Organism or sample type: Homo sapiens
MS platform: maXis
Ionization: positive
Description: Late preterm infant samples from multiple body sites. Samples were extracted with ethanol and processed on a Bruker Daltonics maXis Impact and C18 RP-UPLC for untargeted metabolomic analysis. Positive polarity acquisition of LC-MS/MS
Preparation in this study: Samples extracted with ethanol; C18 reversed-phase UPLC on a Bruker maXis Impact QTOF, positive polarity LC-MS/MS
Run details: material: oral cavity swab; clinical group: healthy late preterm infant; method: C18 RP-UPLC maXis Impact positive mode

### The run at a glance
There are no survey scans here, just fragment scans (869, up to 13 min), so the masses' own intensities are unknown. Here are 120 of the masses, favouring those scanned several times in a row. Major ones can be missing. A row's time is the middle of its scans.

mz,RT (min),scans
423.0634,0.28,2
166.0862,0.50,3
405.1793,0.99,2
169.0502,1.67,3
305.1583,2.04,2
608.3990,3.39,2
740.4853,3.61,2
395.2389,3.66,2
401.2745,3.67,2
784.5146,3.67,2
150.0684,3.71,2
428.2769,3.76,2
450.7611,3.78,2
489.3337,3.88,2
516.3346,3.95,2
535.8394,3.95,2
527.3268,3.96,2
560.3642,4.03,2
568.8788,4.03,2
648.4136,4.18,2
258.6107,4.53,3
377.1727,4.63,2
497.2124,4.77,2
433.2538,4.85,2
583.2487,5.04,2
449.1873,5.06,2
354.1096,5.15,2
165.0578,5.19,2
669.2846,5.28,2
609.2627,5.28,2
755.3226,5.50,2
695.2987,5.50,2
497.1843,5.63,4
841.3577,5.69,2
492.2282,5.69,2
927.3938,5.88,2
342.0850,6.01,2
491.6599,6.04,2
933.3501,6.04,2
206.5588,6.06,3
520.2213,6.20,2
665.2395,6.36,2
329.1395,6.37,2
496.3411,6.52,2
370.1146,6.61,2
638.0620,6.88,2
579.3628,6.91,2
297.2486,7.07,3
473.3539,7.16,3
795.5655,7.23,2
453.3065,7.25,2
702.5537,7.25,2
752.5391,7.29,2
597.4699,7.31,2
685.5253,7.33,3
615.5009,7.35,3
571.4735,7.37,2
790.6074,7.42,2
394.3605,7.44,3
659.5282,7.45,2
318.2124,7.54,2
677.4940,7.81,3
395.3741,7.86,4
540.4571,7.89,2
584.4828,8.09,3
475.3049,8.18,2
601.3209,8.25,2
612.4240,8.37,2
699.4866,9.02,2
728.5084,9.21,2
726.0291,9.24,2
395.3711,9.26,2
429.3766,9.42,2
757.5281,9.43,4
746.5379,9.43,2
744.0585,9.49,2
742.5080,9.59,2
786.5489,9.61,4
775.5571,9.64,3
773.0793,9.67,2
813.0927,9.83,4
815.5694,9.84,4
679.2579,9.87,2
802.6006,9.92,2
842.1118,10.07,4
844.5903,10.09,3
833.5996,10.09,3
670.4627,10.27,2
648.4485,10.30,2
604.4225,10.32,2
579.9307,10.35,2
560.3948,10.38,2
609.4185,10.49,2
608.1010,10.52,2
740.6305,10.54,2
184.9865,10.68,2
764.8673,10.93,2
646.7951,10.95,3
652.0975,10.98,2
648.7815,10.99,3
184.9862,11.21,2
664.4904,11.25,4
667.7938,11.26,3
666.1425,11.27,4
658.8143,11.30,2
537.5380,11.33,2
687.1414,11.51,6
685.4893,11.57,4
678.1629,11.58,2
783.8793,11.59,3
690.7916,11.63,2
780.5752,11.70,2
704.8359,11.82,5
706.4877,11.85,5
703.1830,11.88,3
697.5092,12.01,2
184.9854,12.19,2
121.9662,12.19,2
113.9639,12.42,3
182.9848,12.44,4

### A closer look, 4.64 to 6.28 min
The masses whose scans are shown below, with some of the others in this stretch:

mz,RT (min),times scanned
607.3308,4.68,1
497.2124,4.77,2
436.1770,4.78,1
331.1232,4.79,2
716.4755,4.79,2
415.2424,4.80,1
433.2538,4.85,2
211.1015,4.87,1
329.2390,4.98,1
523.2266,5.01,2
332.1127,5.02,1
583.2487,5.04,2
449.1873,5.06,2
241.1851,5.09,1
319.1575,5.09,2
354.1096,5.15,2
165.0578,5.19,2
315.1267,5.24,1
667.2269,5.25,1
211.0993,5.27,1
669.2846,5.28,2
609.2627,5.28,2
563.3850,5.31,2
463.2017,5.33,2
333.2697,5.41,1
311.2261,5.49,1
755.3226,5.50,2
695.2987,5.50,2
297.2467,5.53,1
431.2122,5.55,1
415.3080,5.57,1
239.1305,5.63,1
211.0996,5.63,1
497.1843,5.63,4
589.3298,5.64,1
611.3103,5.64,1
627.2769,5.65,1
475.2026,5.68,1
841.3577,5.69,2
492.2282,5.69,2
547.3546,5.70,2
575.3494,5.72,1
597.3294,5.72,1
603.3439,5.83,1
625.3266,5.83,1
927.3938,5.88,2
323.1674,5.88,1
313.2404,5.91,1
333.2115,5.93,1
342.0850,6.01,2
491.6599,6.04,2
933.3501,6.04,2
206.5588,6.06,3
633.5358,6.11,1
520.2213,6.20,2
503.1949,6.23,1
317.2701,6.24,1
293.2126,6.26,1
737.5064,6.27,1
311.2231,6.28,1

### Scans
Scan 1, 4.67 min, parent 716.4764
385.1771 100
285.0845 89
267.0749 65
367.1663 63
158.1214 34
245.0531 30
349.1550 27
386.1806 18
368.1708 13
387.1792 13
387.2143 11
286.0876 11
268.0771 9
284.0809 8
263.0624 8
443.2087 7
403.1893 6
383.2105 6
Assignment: Candidate ion formulas, none certain: C41H66NO9+, score 0.24.

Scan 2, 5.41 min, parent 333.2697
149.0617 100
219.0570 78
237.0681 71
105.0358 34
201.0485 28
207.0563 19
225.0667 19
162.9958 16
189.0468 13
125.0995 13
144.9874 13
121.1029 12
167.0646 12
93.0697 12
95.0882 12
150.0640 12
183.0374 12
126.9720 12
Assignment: By mass alone: 121.1029 C9H13+.

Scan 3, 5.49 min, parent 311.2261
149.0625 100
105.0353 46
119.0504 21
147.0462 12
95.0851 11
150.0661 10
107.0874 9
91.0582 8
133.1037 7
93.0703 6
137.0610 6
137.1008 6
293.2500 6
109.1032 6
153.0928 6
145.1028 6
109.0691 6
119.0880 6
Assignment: By mass alone: 109.1032 C8H13+, 107.0874 C8H11+.

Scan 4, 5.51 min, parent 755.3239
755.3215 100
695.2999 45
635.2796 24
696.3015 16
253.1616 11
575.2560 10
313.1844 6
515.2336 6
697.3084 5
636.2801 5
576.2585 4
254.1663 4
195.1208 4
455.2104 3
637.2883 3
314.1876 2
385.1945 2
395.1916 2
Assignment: Losses from the precursor: C2H4O2 to 695.2999, C6H12O6 to 575.2560.

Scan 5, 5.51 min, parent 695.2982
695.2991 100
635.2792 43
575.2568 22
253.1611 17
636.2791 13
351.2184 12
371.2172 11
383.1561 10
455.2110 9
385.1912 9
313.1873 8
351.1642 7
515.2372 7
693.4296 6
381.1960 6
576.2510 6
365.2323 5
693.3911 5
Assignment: Losses from the precursor: C2H4O2 to 635.2792, C6H12O6 to 515.2372.

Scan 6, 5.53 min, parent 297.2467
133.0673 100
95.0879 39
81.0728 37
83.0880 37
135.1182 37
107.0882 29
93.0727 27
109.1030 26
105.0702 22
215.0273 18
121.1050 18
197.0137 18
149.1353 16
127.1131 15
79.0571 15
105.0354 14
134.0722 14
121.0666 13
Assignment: By mass alone: 135.1182 C10H15+, 109.1030 C8H13+.

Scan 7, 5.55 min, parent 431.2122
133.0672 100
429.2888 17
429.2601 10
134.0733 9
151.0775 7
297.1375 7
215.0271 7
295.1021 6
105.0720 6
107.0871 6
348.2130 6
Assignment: Ion formula probably C24H31O7+. A better scan would help confirm this. Some main peaks are unassigned, so the spectrum may be mixed.

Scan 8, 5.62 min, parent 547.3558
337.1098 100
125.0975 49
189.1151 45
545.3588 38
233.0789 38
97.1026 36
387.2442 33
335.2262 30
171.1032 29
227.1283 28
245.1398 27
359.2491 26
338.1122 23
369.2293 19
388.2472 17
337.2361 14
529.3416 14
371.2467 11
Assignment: Losses from the precursor: H2O to 529.3416. By mass alone: 97.1026 C7H13+.

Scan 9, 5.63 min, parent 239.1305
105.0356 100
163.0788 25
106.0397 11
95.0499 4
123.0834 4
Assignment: Ion formula probably C13H19O4+. A better scan would help confirm this. Some main peaks are unassigned, so the spectrum may be mixed.

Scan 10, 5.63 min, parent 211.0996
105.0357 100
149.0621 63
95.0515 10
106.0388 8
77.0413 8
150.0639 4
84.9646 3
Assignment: Candidate ion formulas, none certain: C8H19O4S+, score 0.23.

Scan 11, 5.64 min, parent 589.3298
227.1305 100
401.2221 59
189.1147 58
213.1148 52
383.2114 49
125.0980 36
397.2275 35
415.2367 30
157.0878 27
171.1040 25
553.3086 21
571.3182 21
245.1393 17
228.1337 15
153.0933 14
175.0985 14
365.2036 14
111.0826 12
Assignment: Ion formula probably C29H49O12+. Another ion of the same compound would help confirm this.

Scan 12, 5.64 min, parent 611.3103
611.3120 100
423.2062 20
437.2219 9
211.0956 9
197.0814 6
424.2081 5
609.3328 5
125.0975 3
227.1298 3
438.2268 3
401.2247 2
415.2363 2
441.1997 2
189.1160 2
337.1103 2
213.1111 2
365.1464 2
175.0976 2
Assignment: Assigned ions: 437.2219 C23H33O8+, 423.2062 C22H31O8+. Ion formula probably C29H48NaO12+.

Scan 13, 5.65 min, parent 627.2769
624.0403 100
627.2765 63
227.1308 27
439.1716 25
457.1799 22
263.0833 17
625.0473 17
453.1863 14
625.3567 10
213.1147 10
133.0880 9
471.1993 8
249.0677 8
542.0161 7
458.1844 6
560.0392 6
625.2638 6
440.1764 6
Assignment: Ion formula probably C29H48KO12+. Another ion of the same compound would help confirm this.

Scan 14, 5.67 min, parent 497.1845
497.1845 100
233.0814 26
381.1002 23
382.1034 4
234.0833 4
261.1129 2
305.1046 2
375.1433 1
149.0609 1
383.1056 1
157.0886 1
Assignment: Fragment formulas: 305.1046 C16H17O6+, 149.0609 C9H9O2+. Ion C25H30NaO9+, likely [M+Na]+ of C25H30O9; structure open.

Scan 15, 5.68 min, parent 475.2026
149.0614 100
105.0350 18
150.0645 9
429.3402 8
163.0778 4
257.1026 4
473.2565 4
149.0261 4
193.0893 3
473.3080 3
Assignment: Comes out with scan 14, and the two masses fit one molecule, C25H30O9, as [M+Na]+ there and [M+H]+ here. The ion is then C25H31O9+.

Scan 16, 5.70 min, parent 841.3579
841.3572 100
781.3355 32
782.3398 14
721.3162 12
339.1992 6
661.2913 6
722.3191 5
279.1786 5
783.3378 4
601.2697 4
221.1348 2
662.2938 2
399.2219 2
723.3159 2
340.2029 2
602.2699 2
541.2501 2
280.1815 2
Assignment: Losses from the precursor: C2H4O2 to 781.3355, C6H12O6 to 661.2913.

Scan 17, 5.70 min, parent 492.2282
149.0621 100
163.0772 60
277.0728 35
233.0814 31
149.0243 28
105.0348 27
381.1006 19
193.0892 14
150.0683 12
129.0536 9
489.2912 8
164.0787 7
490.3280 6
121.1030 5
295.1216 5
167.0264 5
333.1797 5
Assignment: Comes out with scan 14, and together they fit one molecule, C25H30O9, as [M+Na]+ there and [M+NH4]+ here. That would make the ion C25H34NO9+.

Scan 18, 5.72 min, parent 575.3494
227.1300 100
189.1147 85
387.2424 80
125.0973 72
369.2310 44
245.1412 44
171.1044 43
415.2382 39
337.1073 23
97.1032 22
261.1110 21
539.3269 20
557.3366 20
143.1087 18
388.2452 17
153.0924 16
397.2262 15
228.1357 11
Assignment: Assigned ions: 387.2424 C20H35O7+, 227.1300 C12H19O4+, 189.1147 C9H17O4+, 125.0973 C8H13O+. Ion formula probably C29H51O11+.

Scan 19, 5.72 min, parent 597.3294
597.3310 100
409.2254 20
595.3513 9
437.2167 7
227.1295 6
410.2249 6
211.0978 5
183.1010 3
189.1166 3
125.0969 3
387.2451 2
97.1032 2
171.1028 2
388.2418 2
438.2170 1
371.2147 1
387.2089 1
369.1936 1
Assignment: Assigned ions: 437.2167 C21H34NaO8+, 409.2254 C22H33O7+. Ion formula probably C29H50NaO11+.

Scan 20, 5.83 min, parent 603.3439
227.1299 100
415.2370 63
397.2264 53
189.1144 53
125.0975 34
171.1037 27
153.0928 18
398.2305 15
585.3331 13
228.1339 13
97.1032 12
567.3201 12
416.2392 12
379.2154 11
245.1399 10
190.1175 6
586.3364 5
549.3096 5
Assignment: Fragments: 415.2370 C21H35O8+, 397.2264 C21H33O7+, 227.1299 C12H19O4+, 189.1144 C9H17O4+. Ion formula probably C30H51O12+.

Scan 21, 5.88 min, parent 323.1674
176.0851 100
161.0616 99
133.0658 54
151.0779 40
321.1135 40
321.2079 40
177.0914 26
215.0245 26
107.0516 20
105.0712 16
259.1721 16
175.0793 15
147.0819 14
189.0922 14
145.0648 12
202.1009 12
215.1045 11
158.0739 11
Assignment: Ion formula probably C21H23O3+. A better scan would help confirm this.

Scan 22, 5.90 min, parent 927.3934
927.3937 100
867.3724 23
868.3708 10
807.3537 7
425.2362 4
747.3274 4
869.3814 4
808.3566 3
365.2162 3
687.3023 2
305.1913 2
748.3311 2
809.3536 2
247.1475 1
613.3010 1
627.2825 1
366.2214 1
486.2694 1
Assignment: Losses from the precursor: C2H4O2 to 867.3724, C6H12O6 to 747.3274.

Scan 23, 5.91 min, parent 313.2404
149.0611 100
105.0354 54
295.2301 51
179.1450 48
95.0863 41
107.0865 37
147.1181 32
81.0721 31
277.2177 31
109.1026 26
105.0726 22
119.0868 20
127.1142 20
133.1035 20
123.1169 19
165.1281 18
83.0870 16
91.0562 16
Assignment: The ion is C18H33O4+. A better scan would help confirm this.

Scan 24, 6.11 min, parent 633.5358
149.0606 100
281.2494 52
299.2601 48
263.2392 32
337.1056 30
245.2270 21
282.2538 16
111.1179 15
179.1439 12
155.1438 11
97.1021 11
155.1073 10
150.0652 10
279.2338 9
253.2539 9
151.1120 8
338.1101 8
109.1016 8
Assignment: Ion formula probably C36H73O8+. A better scan would help confirm this.

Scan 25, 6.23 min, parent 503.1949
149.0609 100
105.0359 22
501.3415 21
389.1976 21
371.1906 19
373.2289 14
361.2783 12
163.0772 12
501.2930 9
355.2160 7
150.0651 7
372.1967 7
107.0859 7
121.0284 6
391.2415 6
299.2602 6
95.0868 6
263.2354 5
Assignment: Ion C26H31O10+, likely [M+H]+ of C26H30O10; structure open. A better scan would help confirm this.
Chance of each structure for C26H30O10 [M+H]+:
  O=C(CCC(=O)OCCOCCOC(=O)c1ccccc1)OCCOCCOC(=O)c1ccccc1 (in silico) 0.11
  other 0.89

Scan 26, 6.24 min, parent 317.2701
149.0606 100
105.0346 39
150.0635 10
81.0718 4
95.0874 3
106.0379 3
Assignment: Ion C18H37O4+, likely [M+H]+ of C18H36O4; structure open.

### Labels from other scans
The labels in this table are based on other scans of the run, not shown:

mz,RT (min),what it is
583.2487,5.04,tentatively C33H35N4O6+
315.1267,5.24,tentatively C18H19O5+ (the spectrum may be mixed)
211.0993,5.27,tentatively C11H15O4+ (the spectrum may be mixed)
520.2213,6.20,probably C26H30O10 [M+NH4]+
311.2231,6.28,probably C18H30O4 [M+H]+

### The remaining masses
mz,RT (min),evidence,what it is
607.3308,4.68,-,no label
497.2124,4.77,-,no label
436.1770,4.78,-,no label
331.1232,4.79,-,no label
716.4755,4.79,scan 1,no label
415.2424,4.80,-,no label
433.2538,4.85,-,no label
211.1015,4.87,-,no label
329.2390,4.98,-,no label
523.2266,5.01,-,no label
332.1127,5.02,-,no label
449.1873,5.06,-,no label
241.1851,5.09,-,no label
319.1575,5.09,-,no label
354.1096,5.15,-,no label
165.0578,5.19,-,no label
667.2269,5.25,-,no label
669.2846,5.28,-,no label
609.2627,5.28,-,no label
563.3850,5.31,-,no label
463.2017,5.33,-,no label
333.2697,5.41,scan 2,no label
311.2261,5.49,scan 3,no label
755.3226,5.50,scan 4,no label
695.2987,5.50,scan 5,no label
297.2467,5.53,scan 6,no label
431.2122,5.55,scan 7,tentatively C24H31O7+ (the spectrum may be mixed)
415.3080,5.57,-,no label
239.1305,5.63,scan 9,tentatively C13H19O4+ (the spectrum may be mixed)
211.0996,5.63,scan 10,no label
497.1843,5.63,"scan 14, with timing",probably [M+Na]+ of the molecule that gives 475.2026 (C25H30O9)
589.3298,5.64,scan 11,tentatively C29H49O12+
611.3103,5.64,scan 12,tentatively C29H48NaO12+
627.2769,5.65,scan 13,tentatively C29H48KO12+
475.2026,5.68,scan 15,probably C25H30O9 [M+H]+
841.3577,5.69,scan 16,no label
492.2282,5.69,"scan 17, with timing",probably [M+NH4]+ of the molecule that gives 475.2026 (C25H30O9)
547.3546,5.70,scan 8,no label
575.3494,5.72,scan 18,tentatively C29H51O11+
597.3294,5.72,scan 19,tentatively C29H50NaO11+
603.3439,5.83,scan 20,tentatively C30H51O12+
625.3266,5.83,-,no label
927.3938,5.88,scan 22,no label
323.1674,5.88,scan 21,tentatively C21H23O3+
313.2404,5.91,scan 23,probably C18H33O4+
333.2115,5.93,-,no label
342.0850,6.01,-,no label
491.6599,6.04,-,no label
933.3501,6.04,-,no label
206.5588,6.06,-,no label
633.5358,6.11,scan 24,tentatively C36H73O8+
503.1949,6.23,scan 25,probably C26H30O10 [M+H]+
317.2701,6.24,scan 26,probably C18H36O4 [M+H]+
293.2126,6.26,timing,probably [M+H-H2O]+ of the molecule that gives 311.2231 (C18H30O4)
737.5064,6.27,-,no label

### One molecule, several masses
- At 5.68 min, 3 masses probably come from one molecule, C25H30O9: 475.2026 [M+H]+, 497.1843 [M+Na]+ and 492.2282 [M+NH4]+.
- At 6.28 min, 2 masses probably come from one molecule, C18H30O4: 311.2231 [M+H]+ and 293.2126 [M+H-H2O]+.